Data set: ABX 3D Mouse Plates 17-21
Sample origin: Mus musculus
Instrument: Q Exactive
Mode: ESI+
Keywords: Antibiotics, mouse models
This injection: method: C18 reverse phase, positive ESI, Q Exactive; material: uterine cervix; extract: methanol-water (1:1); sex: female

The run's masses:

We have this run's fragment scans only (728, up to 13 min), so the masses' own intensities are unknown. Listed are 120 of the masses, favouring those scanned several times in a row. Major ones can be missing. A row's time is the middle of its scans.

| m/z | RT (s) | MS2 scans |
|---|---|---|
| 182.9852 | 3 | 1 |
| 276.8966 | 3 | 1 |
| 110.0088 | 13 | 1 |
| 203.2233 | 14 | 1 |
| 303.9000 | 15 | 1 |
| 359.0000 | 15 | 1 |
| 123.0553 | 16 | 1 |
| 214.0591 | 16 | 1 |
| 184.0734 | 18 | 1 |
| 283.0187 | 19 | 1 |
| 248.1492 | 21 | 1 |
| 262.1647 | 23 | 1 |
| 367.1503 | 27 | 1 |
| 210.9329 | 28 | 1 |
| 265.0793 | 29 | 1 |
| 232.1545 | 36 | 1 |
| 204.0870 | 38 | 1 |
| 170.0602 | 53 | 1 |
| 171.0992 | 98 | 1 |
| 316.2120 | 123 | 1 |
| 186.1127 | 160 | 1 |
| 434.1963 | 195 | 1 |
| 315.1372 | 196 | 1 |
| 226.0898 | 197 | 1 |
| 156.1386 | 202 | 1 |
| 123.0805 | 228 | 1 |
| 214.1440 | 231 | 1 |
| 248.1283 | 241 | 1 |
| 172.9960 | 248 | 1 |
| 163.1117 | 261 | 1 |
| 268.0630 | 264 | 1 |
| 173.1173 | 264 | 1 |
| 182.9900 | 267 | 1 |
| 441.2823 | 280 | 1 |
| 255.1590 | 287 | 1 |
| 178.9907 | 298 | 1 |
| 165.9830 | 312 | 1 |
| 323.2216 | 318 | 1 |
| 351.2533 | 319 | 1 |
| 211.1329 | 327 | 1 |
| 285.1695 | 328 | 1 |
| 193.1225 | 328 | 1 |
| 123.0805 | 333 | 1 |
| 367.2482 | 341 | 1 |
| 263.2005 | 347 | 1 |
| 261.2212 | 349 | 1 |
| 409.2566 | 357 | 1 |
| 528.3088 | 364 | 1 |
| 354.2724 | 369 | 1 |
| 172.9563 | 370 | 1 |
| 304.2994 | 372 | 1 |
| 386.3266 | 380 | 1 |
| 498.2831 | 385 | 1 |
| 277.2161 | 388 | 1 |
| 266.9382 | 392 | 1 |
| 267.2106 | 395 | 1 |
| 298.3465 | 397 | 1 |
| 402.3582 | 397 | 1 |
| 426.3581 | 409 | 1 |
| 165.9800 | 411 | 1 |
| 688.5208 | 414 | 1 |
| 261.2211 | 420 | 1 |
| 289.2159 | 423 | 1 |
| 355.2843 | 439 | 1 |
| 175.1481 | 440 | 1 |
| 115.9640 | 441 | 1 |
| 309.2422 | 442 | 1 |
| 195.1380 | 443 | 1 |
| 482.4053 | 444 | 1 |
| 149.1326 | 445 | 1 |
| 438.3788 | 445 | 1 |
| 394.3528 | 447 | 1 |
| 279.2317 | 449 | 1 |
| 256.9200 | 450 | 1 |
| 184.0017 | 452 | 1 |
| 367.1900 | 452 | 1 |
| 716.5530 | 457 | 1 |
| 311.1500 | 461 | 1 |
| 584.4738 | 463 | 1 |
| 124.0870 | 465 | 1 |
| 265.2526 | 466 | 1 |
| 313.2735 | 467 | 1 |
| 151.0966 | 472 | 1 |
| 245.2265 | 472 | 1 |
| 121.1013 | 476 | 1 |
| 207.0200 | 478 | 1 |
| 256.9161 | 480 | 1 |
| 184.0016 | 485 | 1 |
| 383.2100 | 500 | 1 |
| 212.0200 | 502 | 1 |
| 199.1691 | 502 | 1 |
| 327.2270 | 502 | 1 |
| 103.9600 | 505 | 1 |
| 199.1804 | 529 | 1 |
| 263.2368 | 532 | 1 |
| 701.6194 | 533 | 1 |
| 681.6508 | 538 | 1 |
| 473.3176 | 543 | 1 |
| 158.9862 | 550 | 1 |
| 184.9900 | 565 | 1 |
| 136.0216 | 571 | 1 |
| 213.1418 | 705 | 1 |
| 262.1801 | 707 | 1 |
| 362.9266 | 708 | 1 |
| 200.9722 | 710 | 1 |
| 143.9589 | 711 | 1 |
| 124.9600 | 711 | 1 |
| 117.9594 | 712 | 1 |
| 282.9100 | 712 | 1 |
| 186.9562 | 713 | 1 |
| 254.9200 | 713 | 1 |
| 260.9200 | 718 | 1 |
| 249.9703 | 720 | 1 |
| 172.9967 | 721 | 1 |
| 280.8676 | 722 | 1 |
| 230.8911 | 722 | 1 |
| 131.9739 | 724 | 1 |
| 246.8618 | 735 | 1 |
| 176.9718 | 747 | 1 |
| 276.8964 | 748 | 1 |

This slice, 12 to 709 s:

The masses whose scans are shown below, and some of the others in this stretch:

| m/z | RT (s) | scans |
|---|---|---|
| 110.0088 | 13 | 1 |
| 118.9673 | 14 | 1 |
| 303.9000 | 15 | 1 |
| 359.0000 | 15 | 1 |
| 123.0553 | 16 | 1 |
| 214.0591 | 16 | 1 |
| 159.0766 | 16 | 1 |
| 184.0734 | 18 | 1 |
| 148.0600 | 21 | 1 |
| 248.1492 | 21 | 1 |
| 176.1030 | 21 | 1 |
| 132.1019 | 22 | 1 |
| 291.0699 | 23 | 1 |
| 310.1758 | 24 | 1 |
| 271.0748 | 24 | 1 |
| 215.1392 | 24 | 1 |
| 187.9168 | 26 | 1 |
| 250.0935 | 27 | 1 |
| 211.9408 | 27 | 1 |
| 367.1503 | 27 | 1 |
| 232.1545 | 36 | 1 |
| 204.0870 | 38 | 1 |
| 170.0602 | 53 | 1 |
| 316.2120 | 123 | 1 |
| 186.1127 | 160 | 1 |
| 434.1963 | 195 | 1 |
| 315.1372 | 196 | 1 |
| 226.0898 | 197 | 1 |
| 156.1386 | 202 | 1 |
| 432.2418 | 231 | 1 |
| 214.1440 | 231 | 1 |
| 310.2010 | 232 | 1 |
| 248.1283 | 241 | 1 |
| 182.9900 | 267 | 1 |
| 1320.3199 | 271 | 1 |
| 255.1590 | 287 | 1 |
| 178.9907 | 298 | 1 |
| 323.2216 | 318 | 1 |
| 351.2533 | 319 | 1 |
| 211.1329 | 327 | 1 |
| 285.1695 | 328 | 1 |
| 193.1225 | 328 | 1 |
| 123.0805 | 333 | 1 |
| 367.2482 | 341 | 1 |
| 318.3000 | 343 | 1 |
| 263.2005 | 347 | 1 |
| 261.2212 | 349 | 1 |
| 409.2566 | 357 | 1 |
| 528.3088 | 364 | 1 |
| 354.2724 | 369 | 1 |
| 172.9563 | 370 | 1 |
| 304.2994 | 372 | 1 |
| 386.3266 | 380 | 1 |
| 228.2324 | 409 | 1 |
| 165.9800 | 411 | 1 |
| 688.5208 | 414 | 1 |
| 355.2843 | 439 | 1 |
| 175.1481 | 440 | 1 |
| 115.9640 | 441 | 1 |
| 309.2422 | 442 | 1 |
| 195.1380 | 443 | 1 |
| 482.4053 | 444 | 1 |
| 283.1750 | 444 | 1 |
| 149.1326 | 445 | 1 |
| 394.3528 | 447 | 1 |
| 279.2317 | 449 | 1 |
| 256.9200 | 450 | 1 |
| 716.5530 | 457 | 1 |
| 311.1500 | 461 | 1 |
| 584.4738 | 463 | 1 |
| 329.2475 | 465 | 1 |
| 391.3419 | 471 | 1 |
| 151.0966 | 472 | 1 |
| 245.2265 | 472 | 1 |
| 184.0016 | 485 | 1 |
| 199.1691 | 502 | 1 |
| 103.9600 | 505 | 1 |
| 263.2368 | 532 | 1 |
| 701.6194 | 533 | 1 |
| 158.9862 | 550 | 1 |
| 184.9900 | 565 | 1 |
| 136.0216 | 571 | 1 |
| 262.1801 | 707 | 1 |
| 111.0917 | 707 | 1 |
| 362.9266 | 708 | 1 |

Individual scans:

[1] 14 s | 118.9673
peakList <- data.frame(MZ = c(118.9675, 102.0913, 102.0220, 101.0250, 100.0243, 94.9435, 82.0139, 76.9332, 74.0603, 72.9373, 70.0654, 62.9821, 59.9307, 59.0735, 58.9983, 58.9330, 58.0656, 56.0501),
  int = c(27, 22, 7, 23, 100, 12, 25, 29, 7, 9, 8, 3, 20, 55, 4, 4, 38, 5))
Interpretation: No annotation.

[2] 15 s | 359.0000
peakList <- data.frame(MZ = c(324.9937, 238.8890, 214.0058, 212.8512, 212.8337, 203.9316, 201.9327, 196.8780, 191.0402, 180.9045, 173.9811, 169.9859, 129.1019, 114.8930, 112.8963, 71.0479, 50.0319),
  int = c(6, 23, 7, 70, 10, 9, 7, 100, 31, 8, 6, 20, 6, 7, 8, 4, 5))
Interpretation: Reads as inorganic or metal-containing ion.

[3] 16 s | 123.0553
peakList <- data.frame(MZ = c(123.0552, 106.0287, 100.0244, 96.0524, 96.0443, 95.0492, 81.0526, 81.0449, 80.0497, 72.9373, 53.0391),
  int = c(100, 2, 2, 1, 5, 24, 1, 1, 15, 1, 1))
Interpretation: [M+H]+ of C6H6N2O: Nicotinamide, NC(=O)c1cccnc1.

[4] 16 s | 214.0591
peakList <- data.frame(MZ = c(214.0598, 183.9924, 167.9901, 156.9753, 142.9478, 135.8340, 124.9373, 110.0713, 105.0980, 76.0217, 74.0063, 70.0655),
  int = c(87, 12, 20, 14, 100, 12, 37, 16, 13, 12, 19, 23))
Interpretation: Ion formula probably C6H13KN3O3+. Another ion of the same compound would help confirm this.

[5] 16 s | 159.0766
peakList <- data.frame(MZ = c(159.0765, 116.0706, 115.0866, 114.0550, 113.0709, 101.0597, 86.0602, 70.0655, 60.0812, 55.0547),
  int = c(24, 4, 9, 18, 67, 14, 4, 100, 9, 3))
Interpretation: Composition C6H11N2O3+; not identified further.
Fragment ions: 159.0765 = C6H11N2O3+ (precursor); 115.0866 = C5H11N2O+ (CO2 lost); 114.0550 = C5H8NO2+ (CH3NO lost); 113.0709 = C5H9N2O+ (CH2O2 lost); 101.0597 = C5H9O2+ (CH2N2O lost); 70.0655 = C4H8N+ (C2H3NO3 lost); 60.0812 = C3H10N+ (C3HNO3 lost)

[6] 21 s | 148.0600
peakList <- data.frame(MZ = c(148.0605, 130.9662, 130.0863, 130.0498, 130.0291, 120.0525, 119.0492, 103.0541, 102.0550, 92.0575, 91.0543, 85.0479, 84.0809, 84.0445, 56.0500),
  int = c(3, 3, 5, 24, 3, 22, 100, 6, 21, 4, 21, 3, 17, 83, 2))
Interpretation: Composition C5H10NO4+; not identified further. This scan alone may not settle the call.

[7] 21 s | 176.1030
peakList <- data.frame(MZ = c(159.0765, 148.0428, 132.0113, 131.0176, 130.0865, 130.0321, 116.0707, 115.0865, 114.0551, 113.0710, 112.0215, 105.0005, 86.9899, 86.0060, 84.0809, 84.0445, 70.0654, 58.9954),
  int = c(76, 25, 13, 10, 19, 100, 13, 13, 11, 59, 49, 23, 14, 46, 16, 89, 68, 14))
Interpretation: Tentatively Citrulline, NC(=O)NCCCC(N)C(=O)O (C6H13N3O3, [M+H]+).
Fragment ions: 159.0765 = C6H11N2O3+ (NH3 lost); 116.0707 = C5H10NO2+ (CH4N2O lost); 115.0865 = C5H11N2O+ (CH3NO2 lost); 114.0551 = C5H8NO2+ (CH6N2O lost); 113.0710 = C5H9N2O+ (CH5NO2 lost); 84.0809 = C5H10N+ (CH4N2O3 lost); 84.0445 = C4H6NO+ (C2H8N2O2 lost); 70.0654 = C4H8N+ (C2H6N2O3 lost)
Possible structures for C6H13N3O3 [M+H]+ (probability): 0.63 Citrulline, NC(=O)NCCCC(N)C(=O)O; 0.37 other

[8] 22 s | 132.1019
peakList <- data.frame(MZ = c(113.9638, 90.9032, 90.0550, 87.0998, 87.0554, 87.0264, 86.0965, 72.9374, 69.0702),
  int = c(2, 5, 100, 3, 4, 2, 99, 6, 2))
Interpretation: [M+H]+ of C6H13NO2; a weak lead is Leucine, CC(C)CC(N)C(=O)O or something close to it.
Fragment ions: 90.0550 = C3H8NO2+ (C3H6 lost); 86.0965 = C5H12N+ (CH2O2 lost)

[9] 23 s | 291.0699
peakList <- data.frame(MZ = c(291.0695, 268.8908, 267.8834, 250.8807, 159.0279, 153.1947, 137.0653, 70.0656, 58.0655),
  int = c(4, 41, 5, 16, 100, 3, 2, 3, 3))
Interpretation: Tentatively Inosine, O=c1nc[nH]c2c1ncn2C1OC(CO)C(O)C1O (C10H12N4O5, [M+Na]+).
Fragment ions: 291.0695 = C10H12N4NaO5+ (precursor); 159.0279 = C5H4N4NaO+ (C5H8O4 lost)
Possible structures for C10H12N4O5 [M+Na]+ (probability): 0.57 Inosine, O=c1nc[nH]c2c1ncn2C1OC(CO)C(O)C1O; 0.04 O=C1N=CN=C2C1C=NN2C1OC(CO)C(O)C1O; 0.39 other

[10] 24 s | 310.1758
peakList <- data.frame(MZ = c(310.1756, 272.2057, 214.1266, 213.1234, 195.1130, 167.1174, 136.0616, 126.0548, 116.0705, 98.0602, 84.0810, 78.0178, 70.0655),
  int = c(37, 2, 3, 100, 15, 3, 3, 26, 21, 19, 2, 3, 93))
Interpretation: [M+H]+ of C15H23N3O4; probably Pro-Pro-Pro, O=C(O)C1CCCN1C(=O)C1CCCN1C(=O)C1CCCN1 or a near isomer. Likely class: Polypeptides.
Fragment ions: 310.1756 = C15H24N3O4+ (precursor); 213.1234 = C10H17N2O3+ (C5H7NO lost); 195.1130 = C10H15N2O2+ (C5H9NO2 lost); 126.0548 = C6H8NO2+ (C9H16N2O2 lost); 116.0705 = C5H10NO2+ (C10H14N2O2 lost); 98.0602 = C5H8NO+; 70.0655 = C4H8N+

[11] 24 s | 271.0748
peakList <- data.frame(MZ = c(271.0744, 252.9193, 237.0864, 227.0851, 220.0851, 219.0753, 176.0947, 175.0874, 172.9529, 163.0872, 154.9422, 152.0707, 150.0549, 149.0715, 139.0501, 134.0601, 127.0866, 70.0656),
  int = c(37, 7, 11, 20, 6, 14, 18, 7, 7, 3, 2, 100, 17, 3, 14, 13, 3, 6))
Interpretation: Tentatively Cc1ncc(CO)c(C2NC(C(=O)O)CS2)c1O (C11H14N2O4S, [M+H]+).
Fragment ions: 271.0744 = C11H15N2O4S+ (precursor); 237.0864 = C11H13N2O4+ (H2S lost); 227.0851 = C10H15N2O2S+ (CO2 lost); 176.0947 = C10H12N2O+•; 175.0874 = C10H11N2O+ (CH4O3S lost); 152.0707 = C8H10NO2+ (C3H5NO2S lost); 150.0549 = C8H8NO2+ (C3H7NO2S lost); 139.0501 = C6H7N2O2+ (C5H8O2S lost); 134.0601 = C8H8NO+ (C3H7NO3S lost); 70.0656 = C4H8N+
Possible structures for C11H14N2O4S [M+H]+ (probability): 0.54 Cc1ncc(CO)c(C2NC(C(=O)O)CS2)c1O; 0.07 Cc1ncc(CO)c(C=NC(CS)C(=O)O)c1O (in silico); 0.39 other

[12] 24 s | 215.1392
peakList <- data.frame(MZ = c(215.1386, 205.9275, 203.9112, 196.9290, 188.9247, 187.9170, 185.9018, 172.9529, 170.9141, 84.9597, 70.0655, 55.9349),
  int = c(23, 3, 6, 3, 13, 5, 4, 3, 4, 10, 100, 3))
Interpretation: Likely formula C10H18N2O3 ([M+H]+, ion C10H19N2O3+).
Fragment ions: 215.1386 = C10H19N2O3+ (precursor); 70.0655 = C4H8N+ (C6H11NO3 lost)

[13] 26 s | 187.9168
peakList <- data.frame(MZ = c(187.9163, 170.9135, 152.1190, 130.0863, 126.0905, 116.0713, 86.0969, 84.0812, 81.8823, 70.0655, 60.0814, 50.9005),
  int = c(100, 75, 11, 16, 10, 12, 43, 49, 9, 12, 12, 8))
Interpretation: Unassigned.

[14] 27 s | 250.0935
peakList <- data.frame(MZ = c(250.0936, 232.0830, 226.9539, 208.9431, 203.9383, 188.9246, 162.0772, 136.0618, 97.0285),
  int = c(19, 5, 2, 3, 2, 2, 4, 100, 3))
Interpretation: Composition C10H12N5O3+; not identified further.
Fragment ions: 250.0936 = C10H12N5O3+ (precursor); 232.0830 = C10H10N5O2+ (H2O lost); 162.0772 = C7H8N5+ (C3H4O3 lost); 136.0618 = C5H6N5+ (C5H6O3 lost)

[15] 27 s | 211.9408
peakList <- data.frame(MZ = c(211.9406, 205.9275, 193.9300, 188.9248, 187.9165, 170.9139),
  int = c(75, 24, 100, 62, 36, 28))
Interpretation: Reads as inorganic or metal-containing ion.

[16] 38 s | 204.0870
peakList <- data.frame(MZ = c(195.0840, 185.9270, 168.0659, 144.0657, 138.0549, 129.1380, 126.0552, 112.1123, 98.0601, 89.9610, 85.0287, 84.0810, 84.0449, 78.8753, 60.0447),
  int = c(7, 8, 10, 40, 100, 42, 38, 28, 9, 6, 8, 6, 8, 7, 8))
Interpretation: Composition C8H14NO5+; not identified further.
Fragment ions: 168.0659 = C8H10NO3+ (2 H2O lost); 144.0657 = C6H10NO3+ (C2H4O2 lost); 138.0549 = C7H8NO2+; 126.0552 = C6H8NO2+ (C2H6O3 lost); 98.0601 = C5H8NO+ (C3H6O4 lost); 85.0287 = C4H5O2+ (C4H9NO3 lost); 84.0810 = C5H10N+ (C3H4O5 lost); 84.0449 = C4H6NO+ (C4H8O4 lost); 60.0447 = C2H6NO+ (C6H8O4 lost)

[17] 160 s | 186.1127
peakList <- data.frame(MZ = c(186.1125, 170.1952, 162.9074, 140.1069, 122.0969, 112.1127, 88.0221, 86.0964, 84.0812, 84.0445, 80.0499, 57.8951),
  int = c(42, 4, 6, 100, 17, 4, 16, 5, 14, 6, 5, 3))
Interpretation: Likely formula C9H15NO3 ([M+H]+, ion C9H16NO3+).
Fragment ions: 186.1125 = C9H16NO3+ (precursor); 140.1069 = C8H14NO+ (CH2O2 lost); 122.0969 = C8H12N+ (CH2O2 + H2O lost); 86.0964 = C5H12N+ (C4H4O3 lost); 84.0812 = C5H10N+ (C4H6O3 lost); 84.0445 = C4H6NO+ (C5H10O2 lost); 80.0499 = C5H6N+ (C4H10O3 lost)

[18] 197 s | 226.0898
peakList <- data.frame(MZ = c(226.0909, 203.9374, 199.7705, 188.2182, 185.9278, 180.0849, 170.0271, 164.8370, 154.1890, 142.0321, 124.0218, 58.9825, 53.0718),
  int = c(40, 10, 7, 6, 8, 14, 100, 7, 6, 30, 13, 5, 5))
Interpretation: Ion formula probably C11H16NO2S+.
Fragment ions: 226.0909 = C11H16NO2S+ (precursor); 180.0849 = C10H14NS+ (CH2O2 lost); 170.0271 = C7H8NO2S+ (C4H8 lost); 142.0321 = C6H8NOS+ (C5H8O lost); 124.0218 = C6H6NS+ (C5H10O2 lost)

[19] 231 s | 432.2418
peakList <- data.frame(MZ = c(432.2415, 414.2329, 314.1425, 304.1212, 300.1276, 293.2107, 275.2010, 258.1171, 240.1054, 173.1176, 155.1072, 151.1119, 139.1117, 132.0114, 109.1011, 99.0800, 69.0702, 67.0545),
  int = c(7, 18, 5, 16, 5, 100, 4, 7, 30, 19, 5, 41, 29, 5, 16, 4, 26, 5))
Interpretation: Tentative formulas, best first: C21H38NO6S+ 0.70. If right, neutral C21H37NO6S, [M+H]+. Under C21H38NO6S+: assigned product ions: 314.1425 C15H24NO4S+, 304.1212 C13H22NO5S+, 300.1276 C14H22NO4S+, 293.2107 C18H29O3+, 275.2010 C18H27O2+, 240.1054 C12H18NO2S+, 173.1176 C9H17O3+, 155.1072 C9H15O2+, 151.1119 C10H15O+, 139.1117 C9H15O+, 132.0114 C4H6NO2S+, 109.1011 C8H13+, 99.0800 C6H11O+, 69.0702 C5H9+, 67.0545 C5H7+.

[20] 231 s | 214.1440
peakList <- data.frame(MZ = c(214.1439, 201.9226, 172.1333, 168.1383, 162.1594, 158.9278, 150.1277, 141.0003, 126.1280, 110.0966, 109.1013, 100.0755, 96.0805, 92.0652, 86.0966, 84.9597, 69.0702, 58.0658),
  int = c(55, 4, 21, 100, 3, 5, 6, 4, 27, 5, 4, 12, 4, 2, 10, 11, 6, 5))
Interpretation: Likely formula C11H19NO3 ([M+H]+, ion C11H20NO3+).
Fragment ions: 214.1439 = C11H20NO3+ (precursor); 172.1333 = C9H18NO2+ (C2H2O lost); 168.1383 = C10H18NO+ (CH2O2 lost); 150.1277 = C10H16N+ (CH2O2 + H2O lost); 126.1280 = C8H16N+ (C3H4O3 lost); 110.0966 = C7H12N+ (C4H8O3 lost); 100.0755 = C5H10NO+ (C6H10O2 lost); 96.0805 = C6H10N+ (C5H10O3 lost); 86.0966 = C5H12N+ (C6H8O3 lost); 69.0702 = C5H9+ (C6H11NO3 lost); 58.0658 = C3H8N+ (C8H12O3 lost)
Possible structures for C11H19NO3 [M+H]+ (probability): 0.30 4-methyl-2-[[(Z)-4-oxopent-2-en-2-yl]amino]pentanoic acid, CC(=O)C=C(C)NC(CC(C)C)C(=O)O; 0.03 CCC(C)C(NC(C)=CC(C)=O)C(=O)O (in silico); 0.67 other

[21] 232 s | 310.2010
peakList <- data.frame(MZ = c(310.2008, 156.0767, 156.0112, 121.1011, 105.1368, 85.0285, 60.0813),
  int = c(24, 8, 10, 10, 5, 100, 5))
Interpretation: Composition C17H28NO4+; not identified further. Likely class: Fatty Acyls.
Fragment ions: 310.2008 = C17H28NO4+ (precursor); 121.1011 = C9H13+ (C8H15NO4 lost); 85.0285 = C4H5O2+; 60.0813 = C3H10N+

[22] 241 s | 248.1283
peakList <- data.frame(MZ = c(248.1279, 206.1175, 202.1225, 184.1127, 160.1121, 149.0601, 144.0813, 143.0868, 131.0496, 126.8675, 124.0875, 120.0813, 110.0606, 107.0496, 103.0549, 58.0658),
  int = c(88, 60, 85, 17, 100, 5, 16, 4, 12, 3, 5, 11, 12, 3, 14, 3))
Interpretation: Likely formula C14H17NO3 ([M+H]+, ion C14H18NO3+). Likely class: Carboxylic acids and derivatives.
Fragment ions: 248.1279 = C14H18NO3+ (precursor); 206.1175 = C12H16NO2+ (C2H2O lost); 202.1225 = C13H16NO+ (CH2O2 lost); 184.1127 = C13H14N+ (CH2O2 + H2O lost); 160.1121 = C11H14N+ (C3H4O3 lost); 149.0601 = C9H9O2+ (C5H9NO lost); 144.0813 = C10H10N+ (C4H8O3 lost); 131.0496 = C9H7O+ (C5H11NO2 lost); 120.0813 = C8H10N+ (C6H8O3 lost); 110.0606 = C6H8NO+ (C8H10O2 lost); 103.0549 = C8H7+ (C6H11NO3 lost)
Possible structures for C14H17NO3 [M+H]+ (probability): 0.44 2-(4-oxopent-2-en-2-ylamino)-3-phenylpropanoic acid, CC(=O)C=C(C)NC(Cc1ccccc1)C(=O)O; 0.56 other

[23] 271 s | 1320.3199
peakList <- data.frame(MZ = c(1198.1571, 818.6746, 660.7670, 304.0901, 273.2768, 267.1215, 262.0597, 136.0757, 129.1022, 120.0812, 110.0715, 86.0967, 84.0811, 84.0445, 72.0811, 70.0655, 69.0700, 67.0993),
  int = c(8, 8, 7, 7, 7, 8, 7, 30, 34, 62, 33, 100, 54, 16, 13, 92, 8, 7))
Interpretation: Fragments with one fitting formula: 136.0757 C8H10NO+, 129.1022 C6H13N2O+, 120.0812 C8H10N+, 110.0715 C5H8N3+, 86.0967 C5H12N+, 84.0811 C5H10N+, 84.0445 C4H6NO+, 72.0811 C4H10N+, 70.0655 C4H8N+, 69.0700 C5H9+. Possible markers: 136.0757 (tyrosine immonium), 120.0812 (phenylalanine immonium), 110.0715 (histidine immonium).

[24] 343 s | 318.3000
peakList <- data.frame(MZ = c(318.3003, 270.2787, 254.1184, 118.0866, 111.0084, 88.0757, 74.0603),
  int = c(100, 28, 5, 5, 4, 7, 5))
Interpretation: Composition C18H40NO3+; not identified further.
Fragment ions: 318.3003 = C18H40NO3+ (precursor); 270.2787 = C17H36NO+ (CH4O2 lost); 118.0866 = C5H12NO2+; 88.0757 = C4H10NO+; 74.0603 = C3H8NO+
Possible structures for C18H39NO3 [M+H]+ (probability): 0.27 N,N-bis(2-hydroxyethyl)tetradecan-1-amine oxide, CCCCCCCCCCCCCC[N+]([O-])(CCO)CCO; 0.73 other

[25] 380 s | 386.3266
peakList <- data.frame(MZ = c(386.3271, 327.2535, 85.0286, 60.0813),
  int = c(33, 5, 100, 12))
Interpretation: acylcarnitine; CAR 15:0; C22H43NO4; [M+H]+. Branching and the place of the chain on the backbone are not determined.
Fragment ions: 386.3271 = C22H44NO4+ (precursor); 327.2535 = C19H35O4+ (C3H9N lost); 85.0286 = C4H5O2+; 60.0813 = C3H10N+

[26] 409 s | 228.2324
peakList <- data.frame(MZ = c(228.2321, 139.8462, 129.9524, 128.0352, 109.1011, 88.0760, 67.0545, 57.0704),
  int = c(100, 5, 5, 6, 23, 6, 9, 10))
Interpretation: Likely formula C14H29NO ([M+H]+, ion C14H30NO+).
Fragment ions: 228.2321 = C14H30NO+ (precursor); 109.1011 = C8H13+; 88.0760 = C4H10NO+ (C10H20 lost); 67.0545 = C5H7+; 57.0704 = C4H9+ (C10H21NO lost)
Possible structures for C14H29NO [M+H]+ (probability): 0.48 Tetradecanamide, CCCCCCCCCCCCCC(N)=O; 0.03 CCCCC1(CC)C(O)C(C)(C)C1N(C)C; 0.49 other

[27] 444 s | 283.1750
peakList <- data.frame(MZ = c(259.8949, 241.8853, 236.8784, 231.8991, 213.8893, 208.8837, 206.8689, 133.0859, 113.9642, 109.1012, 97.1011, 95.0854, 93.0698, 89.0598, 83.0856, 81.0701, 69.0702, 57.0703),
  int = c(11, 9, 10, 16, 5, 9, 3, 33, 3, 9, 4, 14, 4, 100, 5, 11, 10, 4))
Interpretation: Composition C12H27O7+; not identified further. Possibly formed in the source.
Fragment ions: 133.0859 = C6H13O3+ (C6H14O4 lost); 109.1012 = C8H13+; 95.0854 = C7H11+; 89.0598 = C4H9O2+ (C8H18O5 lost); 83.0856 = C6H11+; 81.0701 = C6H9+; 69.0702 = C5H9+; 57.0703 = C4H9+

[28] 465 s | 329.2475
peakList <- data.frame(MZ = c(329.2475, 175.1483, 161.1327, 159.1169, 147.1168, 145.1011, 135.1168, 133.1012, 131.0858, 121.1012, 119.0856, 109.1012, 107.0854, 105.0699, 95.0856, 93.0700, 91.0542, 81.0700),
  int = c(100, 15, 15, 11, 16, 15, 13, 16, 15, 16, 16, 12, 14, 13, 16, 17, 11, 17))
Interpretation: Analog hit: FA 20:4;O | [M+H-H2O]+ | delta +26.0157 | +C2H2. Ion formula C22H33O2+. Suggests C2H2 more (two carbons and a double bond). Treat the relationship as a lead only.
Fragment ions: 329.2475 = C22H33O2+ (precursor); 175.1483 = C13H19+ (C9H14O2 lost); 161.1327 = C12H17+ (C10H16O2 lost); 159.1169 = C12H15+ (C10H18O2 lost); 147.1168 = C11H15+ (C11H18O2 lost); 145.1011 = C11H13+ (C11H20O2 lost); 135.1168 = C10H15+ (C12H18O2 lost); 133.1012 = C10H13+ (C12H20O2 lost); 131.0858 = C10H11+ (C12H22O2 lost); 121.1012 = C9H13+; 119.0856 = C9H11+; 109.1012 = C8H13+; 107.0854 = C8H11+; 105.0699 = C8H9+; 95.0856 = C7H11+; 93.0700 = C7H9+; 91.0542 = C7H7+; 81.0700 = C6H9+

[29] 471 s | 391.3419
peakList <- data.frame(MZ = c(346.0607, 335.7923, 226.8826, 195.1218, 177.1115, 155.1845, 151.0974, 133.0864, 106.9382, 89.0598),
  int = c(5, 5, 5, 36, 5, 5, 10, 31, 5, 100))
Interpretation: Composition C22H47O5+; not identified further. Another ion of the same compound would help confirm this.
Fragment ions: 195.1218 = C8H19O5+ (C14H28 lost); 151.0974 = C6H15O4+

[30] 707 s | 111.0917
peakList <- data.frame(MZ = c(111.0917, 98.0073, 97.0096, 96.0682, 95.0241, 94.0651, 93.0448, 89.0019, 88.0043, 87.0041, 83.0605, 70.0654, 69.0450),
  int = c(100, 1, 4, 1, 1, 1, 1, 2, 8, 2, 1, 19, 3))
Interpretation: Composition C6H11N2+; not identified further.
Fragment ions: 111.0917 = C6H11N2+ (precursor); 83.0605 = C4H7N2+ (C2H4 lost); 70.0654 = C4H8N+ (C2H3N lost); 69.0450 = C3H5N2+ (C3H6 lost)

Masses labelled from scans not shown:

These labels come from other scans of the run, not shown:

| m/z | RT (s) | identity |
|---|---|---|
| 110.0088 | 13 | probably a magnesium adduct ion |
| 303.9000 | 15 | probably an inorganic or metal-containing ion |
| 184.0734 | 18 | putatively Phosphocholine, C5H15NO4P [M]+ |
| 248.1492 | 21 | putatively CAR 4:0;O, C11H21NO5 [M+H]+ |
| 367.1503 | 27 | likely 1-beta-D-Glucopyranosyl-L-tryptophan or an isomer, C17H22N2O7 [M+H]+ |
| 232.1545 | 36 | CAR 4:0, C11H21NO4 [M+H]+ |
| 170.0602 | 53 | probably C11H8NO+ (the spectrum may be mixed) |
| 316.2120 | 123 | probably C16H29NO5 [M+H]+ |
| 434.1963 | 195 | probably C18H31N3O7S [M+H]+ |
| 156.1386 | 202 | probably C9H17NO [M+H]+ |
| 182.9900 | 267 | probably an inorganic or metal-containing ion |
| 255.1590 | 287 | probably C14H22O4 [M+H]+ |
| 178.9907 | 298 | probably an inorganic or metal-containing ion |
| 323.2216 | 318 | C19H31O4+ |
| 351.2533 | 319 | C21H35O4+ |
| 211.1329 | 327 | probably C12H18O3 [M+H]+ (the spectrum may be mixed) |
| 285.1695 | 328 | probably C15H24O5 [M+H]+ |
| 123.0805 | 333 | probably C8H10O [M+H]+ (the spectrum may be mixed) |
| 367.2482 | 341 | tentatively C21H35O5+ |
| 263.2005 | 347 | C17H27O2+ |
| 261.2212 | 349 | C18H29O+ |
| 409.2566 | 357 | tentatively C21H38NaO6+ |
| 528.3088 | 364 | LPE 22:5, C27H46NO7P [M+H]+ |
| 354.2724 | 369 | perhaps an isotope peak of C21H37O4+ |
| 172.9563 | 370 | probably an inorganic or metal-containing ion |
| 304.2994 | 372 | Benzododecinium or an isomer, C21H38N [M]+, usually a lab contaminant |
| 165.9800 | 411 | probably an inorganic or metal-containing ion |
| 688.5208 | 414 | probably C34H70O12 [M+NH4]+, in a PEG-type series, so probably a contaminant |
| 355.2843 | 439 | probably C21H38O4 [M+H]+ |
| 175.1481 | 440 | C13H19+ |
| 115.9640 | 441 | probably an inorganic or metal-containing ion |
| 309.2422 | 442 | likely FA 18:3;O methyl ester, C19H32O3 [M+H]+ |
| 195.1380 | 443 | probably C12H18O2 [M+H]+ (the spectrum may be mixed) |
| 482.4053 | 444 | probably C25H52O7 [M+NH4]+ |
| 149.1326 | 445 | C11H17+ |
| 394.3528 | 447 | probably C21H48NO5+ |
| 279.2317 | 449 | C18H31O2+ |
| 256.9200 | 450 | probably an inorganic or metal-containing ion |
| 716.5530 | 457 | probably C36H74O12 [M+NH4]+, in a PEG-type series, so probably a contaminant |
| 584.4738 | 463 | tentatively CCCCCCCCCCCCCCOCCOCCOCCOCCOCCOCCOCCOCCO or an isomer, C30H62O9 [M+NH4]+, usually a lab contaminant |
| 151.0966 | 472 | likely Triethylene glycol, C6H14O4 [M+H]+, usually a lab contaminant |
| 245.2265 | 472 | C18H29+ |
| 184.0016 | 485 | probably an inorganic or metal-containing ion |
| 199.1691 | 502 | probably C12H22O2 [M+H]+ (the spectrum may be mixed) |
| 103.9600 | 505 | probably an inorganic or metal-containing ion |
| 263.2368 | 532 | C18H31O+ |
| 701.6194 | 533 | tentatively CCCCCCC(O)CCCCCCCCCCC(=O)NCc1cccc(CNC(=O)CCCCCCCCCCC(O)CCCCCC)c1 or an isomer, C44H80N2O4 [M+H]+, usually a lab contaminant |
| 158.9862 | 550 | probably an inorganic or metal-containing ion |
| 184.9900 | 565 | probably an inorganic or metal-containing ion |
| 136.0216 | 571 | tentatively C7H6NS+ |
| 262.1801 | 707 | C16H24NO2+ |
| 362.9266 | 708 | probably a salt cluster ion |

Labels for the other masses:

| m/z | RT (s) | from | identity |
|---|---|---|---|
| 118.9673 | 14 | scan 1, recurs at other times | unassigned (perhaps background, or a peak's tail) |
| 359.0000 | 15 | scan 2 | probably an inorganic or metal-containing ion |
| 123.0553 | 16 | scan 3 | likely Nicotinamide, C6H6N2O [M+H]+ |
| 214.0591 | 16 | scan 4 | tentatively C6H13KN3O3+ |
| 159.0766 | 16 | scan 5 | C6H11N2O3+ |
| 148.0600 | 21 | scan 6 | probably C5H10NO4+ |
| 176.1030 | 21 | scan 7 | tentatively Citrulline, C6H13N3O3 [M+H]+ |
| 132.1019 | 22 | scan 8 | tentatively Leucine or an isomer, C6H13NO2 [M+H]+ |
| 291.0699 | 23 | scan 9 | tentatively Inosine, C10H12N4O5 [M+Na]+ |
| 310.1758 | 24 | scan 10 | likely Pro-Pro-Pro or an isomer, C15H23N3O4 [M+H]+ |
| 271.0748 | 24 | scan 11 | tentatively Cc1ncc(CO)c(C2NC(C(=O)O)CS2)c1O, C11H14N2O4S [M+H]+ |
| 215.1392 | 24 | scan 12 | probably C10H18N2O3 [M+H]+ |
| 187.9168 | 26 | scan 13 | unassigned |
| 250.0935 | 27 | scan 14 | C10H12N5O3+ |
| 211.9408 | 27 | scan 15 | probably an inorganic or metal-containing ion |
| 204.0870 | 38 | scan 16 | C8H14NO5+ |
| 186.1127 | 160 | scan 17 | probably C9H15NO3 [M+H]+ |
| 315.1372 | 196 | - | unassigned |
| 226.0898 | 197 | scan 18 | tentatively C11H16NO2S+ |
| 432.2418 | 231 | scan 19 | unassigned |
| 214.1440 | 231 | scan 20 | probably C11H19NO3 [M+H]+ |
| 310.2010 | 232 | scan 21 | C17H28NO4+ |
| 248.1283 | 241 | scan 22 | probably C14H17NO3 [M+H]+ |
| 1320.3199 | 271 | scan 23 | unassigned |
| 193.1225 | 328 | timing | probably [M+H-H2O]+ of the molecule that gives 211.1329 (C12H18O3) |
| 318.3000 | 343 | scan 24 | C18H40NO3+ |
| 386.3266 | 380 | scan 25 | CAR 15:0, C22H43NO4 [M+H]+ |
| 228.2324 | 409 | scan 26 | probably C14H29NO [M+H]+ |
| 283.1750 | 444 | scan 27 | C12H27O7+ |
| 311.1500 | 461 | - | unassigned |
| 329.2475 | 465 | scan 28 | C22H33O2+ |
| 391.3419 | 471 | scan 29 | probably C22H47O5+ |
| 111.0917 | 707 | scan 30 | C6H11N2+ |

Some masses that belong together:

- At 327 s, 2 masses probably come from one molecule, C12H18O3: 211.1329 [M+H]+ and 193.1225 [M+H-H2O]+.